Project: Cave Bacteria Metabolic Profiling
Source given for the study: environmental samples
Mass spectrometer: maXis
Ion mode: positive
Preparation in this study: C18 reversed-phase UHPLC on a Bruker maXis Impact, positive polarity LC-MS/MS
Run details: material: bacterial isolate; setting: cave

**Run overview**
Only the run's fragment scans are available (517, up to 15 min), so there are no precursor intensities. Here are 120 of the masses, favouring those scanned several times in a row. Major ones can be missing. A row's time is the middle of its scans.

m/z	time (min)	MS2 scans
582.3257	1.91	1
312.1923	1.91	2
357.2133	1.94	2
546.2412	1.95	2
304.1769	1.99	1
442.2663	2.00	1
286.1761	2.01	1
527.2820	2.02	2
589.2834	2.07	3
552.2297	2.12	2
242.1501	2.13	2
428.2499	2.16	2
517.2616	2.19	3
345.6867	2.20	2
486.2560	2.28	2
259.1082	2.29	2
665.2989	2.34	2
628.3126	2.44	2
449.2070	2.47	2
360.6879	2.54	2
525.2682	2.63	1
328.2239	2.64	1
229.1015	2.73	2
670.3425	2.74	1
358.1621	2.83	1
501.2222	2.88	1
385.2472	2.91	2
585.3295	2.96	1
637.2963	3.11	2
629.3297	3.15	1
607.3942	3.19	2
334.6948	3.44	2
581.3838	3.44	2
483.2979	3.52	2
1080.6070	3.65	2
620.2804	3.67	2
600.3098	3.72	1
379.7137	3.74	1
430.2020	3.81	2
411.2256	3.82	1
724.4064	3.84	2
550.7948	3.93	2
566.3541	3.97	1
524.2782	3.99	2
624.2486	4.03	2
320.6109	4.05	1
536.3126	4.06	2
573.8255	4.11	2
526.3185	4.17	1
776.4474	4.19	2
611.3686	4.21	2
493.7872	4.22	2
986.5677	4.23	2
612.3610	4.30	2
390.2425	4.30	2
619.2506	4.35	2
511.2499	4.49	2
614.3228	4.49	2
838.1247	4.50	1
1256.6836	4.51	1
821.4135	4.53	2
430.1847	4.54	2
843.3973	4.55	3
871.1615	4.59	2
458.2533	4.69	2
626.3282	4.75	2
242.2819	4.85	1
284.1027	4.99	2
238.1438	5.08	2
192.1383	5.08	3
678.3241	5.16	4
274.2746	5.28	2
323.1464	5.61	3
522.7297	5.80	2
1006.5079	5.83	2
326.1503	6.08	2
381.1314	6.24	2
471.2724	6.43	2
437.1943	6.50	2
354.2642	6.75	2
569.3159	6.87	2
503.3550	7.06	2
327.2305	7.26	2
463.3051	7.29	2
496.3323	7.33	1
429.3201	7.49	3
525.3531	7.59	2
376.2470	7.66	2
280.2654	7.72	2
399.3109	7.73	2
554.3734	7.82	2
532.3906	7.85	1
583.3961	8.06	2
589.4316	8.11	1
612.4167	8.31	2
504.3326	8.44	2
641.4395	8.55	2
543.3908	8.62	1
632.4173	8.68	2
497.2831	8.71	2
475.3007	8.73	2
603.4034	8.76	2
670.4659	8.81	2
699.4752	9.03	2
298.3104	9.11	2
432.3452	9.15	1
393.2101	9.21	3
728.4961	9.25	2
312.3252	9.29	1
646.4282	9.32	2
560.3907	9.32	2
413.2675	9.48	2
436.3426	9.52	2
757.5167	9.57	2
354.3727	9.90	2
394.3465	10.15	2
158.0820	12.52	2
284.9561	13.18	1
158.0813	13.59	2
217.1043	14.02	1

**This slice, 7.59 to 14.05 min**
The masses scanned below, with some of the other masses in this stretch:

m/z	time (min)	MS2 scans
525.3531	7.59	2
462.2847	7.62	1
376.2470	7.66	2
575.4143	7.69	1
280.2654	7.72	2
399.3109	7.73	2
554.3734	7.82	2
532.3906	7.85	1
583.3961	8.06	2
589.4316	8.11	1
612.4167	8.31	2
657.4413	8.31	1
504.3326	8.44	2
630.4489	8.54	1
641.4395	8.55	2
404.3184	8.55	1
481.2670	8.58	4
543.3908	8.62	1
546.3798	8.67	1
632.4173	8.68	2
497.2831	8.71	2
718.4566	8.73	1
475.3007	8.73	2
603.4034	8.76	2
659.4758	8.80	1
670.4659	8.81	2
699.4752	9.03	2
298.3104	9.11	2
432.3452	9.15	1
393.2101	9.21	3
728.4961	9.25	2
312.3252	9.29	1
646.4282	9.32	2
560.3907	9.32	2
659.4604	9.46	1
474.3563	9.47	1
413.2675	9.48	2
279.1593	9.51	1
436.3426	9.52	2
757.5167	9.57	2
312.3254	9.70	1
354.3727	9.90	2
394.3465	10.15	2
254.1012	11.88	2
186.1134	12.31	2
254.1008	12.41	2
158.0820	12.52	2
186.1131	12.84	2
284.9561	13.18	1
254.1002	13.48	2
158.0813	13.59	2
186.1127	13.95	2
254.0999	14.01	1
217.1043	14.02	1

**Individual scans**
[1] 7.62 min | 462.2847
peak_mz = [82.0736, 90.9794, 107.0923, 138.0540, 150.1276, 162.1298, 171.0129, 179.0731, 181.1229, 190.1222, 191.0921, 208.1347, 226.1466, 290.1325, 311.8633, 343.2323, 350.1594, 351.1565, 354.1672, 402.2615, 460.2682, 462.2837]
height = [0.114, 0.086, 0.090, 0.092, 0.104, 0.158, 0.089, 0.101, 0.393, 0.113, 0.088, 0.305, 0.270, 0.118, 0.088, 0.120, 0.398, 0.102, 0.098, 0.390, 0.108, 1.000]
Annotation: Mass differences fit C2H4O2 to 402.2615.

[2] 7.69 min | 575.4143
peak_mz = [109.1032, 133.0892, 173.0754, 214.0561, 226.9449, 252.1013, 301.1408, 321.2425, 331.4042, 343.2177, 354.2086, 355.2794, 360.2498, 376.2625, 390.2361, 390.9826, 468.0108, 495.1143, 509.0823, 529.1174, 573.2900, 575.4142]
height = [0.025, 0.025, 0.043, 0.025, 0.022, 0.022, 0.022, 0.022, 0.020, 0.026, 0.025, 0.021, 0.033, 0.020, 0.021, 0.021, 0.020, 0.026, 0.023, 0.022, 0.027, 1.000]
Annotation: Tentative composition C29H60NaO9+. This ion alone may not settle the call.

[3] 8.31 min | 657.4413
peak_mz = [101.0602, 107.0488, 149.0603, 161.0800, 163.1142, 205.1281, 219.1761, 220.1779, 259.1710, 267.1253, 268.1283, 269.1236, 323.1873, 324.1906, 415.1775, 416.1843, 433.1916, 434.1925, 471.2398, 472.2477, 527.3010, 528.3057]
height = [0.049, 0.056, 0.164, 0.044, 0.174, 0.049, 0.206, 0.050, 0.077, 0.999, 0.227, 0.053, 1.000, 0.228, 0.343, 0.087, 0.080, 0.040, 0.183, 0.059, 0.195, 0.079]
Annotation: [M+H]+ of C39H60O8; best candidate, uncertain: CC(C)(C)c1cc(CCC(=O)OCC(CO)(CO)COC(=O)CCc2cc(C(C)(C)C)c(O)c(C(C)(C)C)c2)cc(C(C)(C)C)c1O.
Ranked candidates for C39H60O8 [M+H]+: CC(C)(C)c1cc(CCC(=O)OCC(CO)(CO)COC(=O)CCc2cc(C(C)(C)C)c(O)c(C(C)(C)C)c2)cc(C(C)(C)C)c1O: 0.64; CC(C)(C)c1cc(CCC(=O)OCC(C)(COC(=O)CCc2cc(C(C)(C)C)c(O)c(C(C)(C)C)c2)C(O)O)cc(C(C)(C)C)c1O: 0.07; something else: 0.29
Peak assignments: m/z 527.3010 C31H43O7+; m/z 471.2398 C27H35O7+; m/z 415.1775 C23H27O7+; m/z 323.1873 C18H27O5+; m/z 269.1236 C10H21O8+; m/z 267.1253 C14H19O5+; m/z 259.1710 C17H23O2+; m/z 219.1761 C15H23O+; m/z 161.0800 C7H13O4+; m/z 149.0603 C9H9O2+; m/z 107.0488 C7H7O+; m/z 101.0602 C5H9O2+

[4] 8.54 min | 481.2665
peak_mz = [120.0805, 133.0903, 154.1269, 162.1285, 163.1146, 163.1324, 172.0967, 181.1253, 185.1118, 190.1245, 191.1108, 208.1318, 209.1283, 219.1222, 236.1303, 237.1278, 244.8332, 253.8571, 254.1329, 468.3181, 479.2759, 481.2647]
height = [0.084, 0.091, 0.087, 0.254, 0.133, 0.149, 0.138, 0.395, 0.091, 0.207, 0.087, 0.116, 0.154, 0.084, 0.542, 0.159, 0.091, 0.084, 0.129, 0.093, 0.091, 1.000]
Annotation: Small ions: 163.1324 C8H19O3+.

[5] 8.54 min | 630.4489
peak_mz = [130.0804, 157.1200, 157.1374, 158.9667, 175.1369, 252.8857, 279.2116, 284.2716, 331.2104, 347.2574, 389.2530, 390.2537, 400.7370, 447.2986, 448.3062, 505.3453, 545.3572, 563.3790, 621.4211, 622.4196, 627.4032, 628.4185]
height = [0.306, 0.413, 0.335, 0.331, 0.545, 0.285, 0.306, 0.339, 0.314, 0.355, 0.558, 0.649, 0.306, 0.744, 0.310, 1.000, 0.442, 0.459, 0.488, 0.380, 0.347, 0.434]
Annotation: No confident match or formula.

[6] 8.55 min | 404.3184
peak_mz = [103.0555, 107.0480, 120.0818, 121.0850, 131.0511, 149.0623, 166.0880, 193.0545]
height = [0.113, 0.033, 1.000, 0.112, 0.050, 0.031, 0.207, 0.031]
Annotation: C25H41NO3, [M+H]+: Phe-C16:0 or an isomer (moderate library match). CCCCCCCCCCCCCCCC(=O)NC(Cc1ccccc1)C(=O)O Alternative with the same formula: FA 16:0 amide of phenylalanine.
Peak assignments: m/z 166.0880 C9H12NO2+; m/z 131.0511 C9H7O+; m/z 120.0818 C8H10N+; m/z 107.0480 C7H7O+; m/z 103.0555 C8H7+

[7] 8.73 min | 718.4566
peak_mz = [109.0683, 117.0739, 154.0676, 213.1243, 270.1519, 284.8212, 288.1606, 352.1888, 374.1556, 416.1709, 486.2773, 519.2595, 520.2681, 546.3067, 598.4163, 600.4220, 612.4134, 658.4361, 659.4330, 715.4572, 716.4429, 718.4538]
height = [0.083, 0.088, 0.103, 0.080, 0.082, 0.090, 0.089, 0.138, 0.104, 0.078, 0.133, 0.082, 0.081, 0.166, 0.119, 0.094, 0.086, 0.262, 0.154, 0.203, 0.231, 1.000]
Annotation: Mass differences fit C2H4O2 to 658.4361.

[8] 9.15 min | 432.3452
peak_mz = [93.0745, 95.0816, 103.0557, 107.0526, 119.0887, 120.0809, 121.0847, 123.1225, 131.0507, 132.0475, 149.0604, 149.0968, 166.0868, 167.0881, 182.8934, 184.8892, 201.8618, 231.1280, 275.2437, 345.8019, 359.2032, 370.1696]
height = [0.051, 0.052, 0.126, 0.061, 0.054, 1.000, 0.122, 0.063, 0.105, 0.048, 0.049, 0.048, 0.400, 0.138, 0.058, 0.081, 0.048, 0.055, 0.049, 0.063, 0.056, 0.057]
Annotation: Ion formula C27H46NO3+; adduct and structure open.
Peak assignments: m/z 166.0868 C9H12NO2+; m/z 149.0968 C10H13O+; m/z 149.0604 C9H9O2+; m/z 131.0507 C9H7O+; m/z 120.0809 C8H10N+; m/z 103.0557 C8H7+

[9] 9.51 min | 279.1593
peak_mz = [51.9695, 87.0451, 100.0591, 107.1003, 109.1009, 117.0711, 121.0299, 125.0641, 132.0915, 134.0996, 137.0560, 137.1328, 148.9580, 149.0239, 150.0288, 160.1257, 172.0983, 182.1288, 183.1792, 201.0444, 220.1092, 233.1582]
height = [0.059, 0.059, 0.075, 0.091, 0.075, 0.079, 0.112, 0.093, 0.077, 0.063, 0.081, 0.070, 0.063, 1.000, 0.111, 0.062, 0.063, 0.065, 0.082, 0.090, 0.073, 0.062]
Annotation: Ion C16H23O4+, likely [M+H]+ of C16H22O4; structure open.
Ranked candidates for C16H22O4 [M+H]+: Octyl hydrogen phthalate, CCCCCCCCOC(=O)c1ccccc1C(=O)O: 0.06; Diisobutyl phthalate, CC(C)COC(=O)c1ccccc1C(=O)OCC(C)C: 0.04; Dibutyl phthalate, CCCCOC(=O)c1ccccc1C(=O)OCCCC: 0.03; something else: 0.87
Peak assignments: m/z 149.0239 C8H5O3+; m/z 137.1328 C10H17+; m/z 121.0299 C7H5O2+; m/z 117.0711 C9H9+; m/z 109.1009 C8H13+; m/z 87.0451 C4H7O2+

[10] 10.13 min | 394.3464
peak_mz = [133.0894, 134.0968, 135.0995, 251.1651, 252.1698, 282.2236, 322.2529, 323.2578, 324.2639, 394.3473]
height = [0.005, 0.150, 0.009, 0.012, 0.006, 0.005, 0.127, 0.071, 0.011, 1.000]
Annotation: Level 2: DODPA | C28H43N | [M+H]+ | CC(C)(C)CC(C)(C)c1ccc(Nc2ccc(C(C)(C)CC(C)(C)C)cc2)cc1.
Peak assignments: m/z 394.3473 C28H44N+ precursor; m/z 322.2529 C23H32N+ (loss of C5H12); m/z 134.0968 C9H12N+

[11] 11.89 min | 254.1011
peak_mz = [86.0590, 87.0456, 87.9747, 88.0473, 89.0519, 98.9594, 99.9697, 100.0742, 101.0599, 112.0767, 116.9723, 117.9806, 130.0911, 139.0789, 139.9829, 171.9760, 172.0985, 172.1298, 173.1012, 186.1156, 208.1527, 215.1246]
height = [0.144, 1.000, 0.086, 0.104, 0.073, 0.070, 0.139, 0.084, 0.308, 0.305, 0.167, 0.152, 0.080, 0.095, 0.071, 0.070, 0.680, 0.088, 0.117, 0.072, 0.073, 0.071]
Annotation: Ion C10H17NNaO5+, likely [M+Na]+ of C10H17NO5; structure open. Likely class: Carboxylic acids and derivatives. This scan alone may not settle the call.
Ranked candidates for C10H17NO5 [M+Na]+: 2-[acetyl(2-acetyloxyethyl)amino]ethyl acetate, CC(=O)OCCN(CCOC(C)=O)C(C)=O: 0.37; something else: 0.63
Peak assignments: m/z 172.0985 C8H14NO3+ (loss of C2H3NaO2); m/z 112.0767 C6H10NO+; m/z 101.0599 C5H9O2+; m/z 100.0742 C5H10NO+; m/z 87.0456 C4H7O2+; m/z 86.0590 C4H8NO+

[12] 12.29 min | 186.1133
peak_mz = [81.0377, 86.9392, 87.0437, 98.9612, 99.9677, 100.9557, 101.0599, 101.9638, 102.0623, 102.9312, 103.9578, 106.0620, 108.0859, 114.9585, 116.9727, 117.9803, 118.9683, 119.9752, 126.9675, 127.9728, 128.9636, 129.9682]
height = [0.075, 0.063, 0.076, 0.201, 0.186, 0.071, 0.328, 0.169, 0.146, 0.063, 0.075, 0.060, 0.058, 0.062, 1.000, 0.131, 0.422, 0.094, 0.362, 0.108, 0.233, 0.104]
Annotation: Tentative composition C9H16NO3+. The call may need more than this one scan. Some main peaks are unassigned, so the spectrum may be mixed.

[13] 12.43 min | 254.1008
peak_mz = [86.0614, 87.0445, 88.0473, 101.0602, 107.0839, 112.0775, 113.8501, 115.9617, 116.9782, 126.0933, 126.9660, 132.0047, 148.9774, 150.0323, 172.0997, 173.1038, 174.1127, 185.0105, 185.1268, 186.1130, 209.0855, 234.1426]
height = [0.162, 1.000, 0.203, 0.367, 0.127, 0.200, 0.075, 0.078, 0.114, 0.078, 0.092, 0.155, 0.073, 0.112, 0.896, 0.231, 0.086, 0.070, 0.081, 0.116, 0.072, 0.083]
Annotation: Ion C10H17NNaO5+, likely [M+Na]+ of C10H17NO5; structure open. This scan alone may not settle the call.
Ranked candidates for C10H17NO5 [M+Na]+: 2-[acetyl(2-acetyloxyethyl)amino]ethyl acetate, CC(=O)OCCN(CCOC(C)=O)C(C)=O: 0.37; something else: 0.63
Peak assignments: m/z 186.1130 C9H16NO3+ (loss of CHNaO2); m/z 174.1127 C8H16NO3+ (loss of C2HNaO2); m/z 126.0933 C7H12NO+; m/z 112.0775 C6H10NO+; m/z 101.0602 C5H9O2+; m/z 87.0445 C4H7O2+; m/z 86.0614 C4H8NO+

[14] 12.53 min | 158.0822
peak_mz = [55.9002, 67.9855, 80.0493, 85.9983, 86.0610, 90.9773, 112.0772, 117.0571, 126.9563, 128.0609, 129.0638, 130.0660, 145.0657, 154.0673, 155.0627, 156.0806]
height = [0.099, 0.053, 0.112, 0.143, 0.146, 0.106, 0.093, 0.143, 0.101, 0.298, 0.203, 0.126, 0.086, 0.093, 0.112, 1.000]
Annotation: Tentative composition C7H12NO3+. This scan alone may not settle the call. Some main peaks are unassigned, so the spectrum may be mixed.

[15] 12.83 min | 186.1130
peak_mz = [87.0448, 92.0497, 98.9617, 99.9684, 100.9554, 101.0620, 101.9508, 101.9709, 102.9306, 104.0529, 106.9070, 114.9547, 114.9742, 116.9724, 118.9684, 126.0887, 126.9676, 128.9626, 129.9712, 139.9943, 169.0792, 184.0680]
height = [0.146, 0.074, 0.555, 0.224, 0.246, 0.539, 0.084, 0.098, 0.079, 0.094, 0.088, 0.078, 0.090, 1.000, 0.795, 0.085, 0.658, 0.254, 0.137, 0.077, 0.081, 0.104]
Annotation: Tentative composition C9H16NO3+. The call may need more than this one scan. Some main peaks are unassigned, so the spectrum may be mixed.

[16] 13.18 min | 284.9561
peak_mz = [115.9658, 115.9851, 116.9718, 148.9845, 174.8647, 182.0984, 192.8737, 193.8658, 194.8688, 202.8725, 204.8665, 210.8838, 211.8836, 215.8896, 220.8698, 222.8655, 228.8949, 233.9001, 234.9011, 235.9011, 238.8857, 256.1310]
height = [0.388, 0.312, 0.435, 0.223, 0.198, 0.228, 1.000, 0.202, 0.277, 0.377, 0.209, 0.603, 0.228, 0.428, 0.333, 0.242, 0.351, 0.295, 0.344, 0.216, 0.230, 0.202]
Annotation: Mass differences fit C4H8 to 228.8949.

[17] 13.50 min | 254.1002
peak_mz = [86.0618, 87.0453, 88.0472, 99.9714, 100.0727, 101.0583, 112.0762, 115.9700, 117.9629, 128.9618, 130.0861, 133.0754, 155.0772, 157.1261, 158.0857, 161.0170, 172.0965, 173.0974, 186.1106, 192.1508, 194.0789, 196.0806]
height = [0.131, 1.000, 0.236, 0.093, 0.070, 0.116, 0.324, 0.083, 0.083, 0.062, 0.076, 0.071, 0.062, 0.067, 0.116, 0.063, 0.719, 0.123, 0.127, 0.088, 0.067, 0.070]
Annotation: Ion C10H17NNaO5+, likely [M+Na]+ of C10H17NO5; structure open. This scan alone may not settle the call.
Ranked candidates for C10H17NO5 [M+Na]+: 2-[acetyl(2-acetyloxyethyl)amino]ethyl acetate, CC(=O)OCCN(CCOC(C)=O)C(C)=O: 0.37; something else: 0.63
Peak assignments: m/z 194.0789 C8H13NNaO3+ (loss of C2H4O2); m/z 130.0861 C6H12NO2+; m/z 112.0762 C6H10NO+; m/z 101.0583 C5H9O2+; m/z 87.0453 C4H7O2+; m/z 86.0618 C4H8NO+

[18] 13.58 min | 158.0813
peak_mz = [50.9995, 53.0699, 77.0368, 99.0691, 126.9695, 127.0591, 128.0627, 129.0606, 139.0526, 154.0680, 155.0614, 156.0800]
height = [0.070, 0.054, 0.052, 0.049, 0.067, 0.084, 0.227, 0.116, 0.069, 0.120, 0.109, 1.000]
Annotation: Tentative composition C7H12NO3+. This scan alone may not settle the call. Some main peaks are unassigned, so the spectrum may be mixed.

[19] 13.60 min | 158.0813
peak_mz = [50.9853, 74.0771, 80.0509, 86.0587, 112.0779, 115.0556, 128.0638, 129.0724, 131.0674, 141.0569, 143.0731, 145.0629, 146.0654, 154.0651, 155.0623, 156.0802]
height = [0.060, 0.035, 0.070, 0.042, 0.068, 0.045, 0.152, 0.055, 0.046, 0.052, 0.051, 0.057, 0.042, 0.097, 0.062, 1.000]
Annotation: Tentative composition C7H12NO3+. This scan alone may not settle the call. Some main peaks are unassigned, so the spectrum may be mixed.

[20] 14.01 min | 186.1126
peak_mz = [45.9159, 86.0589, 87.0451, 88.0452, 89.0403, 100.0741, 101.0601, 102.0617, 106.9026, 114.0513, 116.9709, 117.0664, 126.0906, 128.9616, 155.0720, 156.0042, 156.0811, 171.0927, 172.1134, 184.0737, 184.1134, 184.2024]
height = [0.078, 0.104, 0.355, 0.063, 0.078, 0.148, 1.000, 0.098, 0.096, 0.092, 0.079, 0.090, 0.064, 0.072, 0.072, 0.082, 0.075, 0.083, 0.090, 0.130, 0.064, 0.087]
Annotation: Ion C9H16NO3+, likely [M+H]+ of C9H15NO3; structure open.
Peak assignments: m/z 155.0720 C8H11O3+ (loss of CH5N); m/z 126.0906 C7H12NO+ (loss of C2H4O2); m/z 101.0601 C5H9O2+ (loss of C4H7NO); m/z 100.0741 C5H10NO+ (loss of C4H6O2); m/z 89.0403 C7H5+; m/z 87.0451 C4H7O2+ (loss of C5H9NO); m/z 86.0589 C4H8NO+

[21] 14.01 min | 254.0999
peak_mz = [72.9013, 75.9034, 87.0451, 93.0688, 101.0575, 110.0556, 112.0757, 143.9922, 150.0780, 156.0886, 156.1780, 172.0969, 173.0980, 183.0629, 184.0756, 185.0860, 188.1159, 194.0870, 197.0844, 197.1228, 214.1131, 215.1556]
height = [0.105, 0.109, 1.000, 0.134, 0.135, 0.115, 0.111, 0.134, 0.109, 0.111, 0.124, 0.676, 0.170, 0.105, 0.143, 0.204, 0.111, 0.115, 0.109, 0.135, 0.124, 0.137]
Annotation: Tentative composition C10H17NNaO5+.
Ranked candidates for C10H17NO5 [M+Na]+: 2-[acetyl(2-acetyloxyethyl)amino]ethyl acetate, CC(=O)OCCN(CCOC(C)=O)C(C)=O: 0.38; something else: 0.62
Peak assignments: m/z 183.0629 C7H12NaO4+ (loss of C3H5NO); m/z 172.0969 C8H14NO3+ (loss of C2H3NaO2); m/z 150.0780 C5H12NO4+; m/z 112.0757 C6H10NO+; m/z 87.0451 C4H7O2+

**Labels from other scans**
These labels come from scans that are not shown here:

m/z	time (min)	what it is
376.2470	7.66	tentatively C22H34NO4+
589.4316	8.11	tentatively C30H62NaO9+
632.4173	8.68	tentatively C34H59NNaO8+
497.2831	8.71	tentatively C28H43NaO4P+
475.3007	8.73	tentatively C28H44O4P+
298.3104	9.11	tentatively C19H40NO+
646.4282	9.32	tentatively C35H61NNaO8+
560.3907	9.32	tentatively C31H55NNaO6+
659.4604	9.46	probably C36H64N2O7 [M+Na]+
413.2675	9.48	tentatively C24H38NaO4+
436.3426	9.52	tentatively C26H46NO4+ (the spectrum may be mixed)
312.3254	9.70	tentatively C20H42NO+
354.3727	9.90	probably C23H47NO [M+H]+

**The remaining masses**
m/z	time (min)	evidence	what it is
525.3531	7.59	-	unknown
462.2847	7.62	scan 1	unknown
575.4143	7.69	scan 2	tentatively C29H60NaO9+
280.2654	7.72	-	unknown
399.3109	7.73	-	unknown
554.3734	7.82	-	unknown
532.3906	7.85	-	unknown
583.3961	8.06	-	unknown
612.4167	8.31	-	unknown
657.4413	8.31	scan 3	tentatively CC(C)(C)c1cc(CCC(=O)OCC(CO)(CO)COC(=O)CCc2cc(C(C)(C)C)c(O)c(C(C)(C)C)c2)cc(C(C)(C)C)c1O, C39H60O8 [M+H]+, usually a lab contaminant
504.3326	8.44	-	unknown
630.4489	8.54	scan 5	unknown
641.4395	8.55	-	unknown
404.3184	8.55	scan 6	tentatively Phe-C16:0 or an isomer, C25H41NO3 [M+H]+
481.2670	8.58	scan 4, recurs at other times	unknown (perhaps background, or a peak's tail)
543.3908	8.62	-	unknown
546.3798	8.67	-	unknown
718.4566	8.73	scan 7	unknown
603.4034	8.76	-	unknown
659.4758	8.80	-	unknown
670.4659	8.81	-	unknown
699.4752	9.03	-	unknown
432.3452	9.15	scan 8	C27H46NO3+
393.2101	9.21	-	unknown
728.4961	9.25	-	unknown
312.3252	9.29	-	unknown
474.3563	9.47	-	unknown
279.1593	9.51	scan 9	probably C16H22O4 [M+H]+
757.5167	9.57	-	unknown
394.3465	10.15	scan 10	putatively DODPA, C28H43N [M+H]+, usually a lab contaminant
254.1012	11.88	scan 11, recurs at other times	probably C10H17NO5 [M+Na]+ (perhaps background, or a peak's tail)
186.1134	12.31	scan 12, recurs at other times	tentatively C9H16NO3+ (the spectrum may be mixed) (perhaps background, or a peak's tail)
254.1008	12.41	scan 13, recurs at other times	probably C10H17NO5 [M+Na]+ (perhaps background, or a peak's tail)
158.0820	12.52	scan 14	tentatively C7H12NO3+ (the spectrum may be mixed)
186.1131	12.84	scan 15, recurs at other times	tentatively C9H16NO3+ (the spectrum may be mixed) (perhaps background, or a peak's tail)
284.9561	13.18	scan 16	unknown
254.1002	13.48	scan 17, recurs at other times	probably C10H17NO5 [M+Na]+ (perhaps background, or a peak's tail)
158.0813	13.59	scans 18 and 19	tentatively C7H12NO3+ (the spectrum may be mixed)
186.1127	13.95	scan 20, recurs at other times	probably C9H15NO3 [M+H]+ (perhaps background, or a peak's tail)
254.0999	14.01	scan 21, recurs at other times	tentatively C10H17NNaO5+ (perhaps background, or a peak's tail)
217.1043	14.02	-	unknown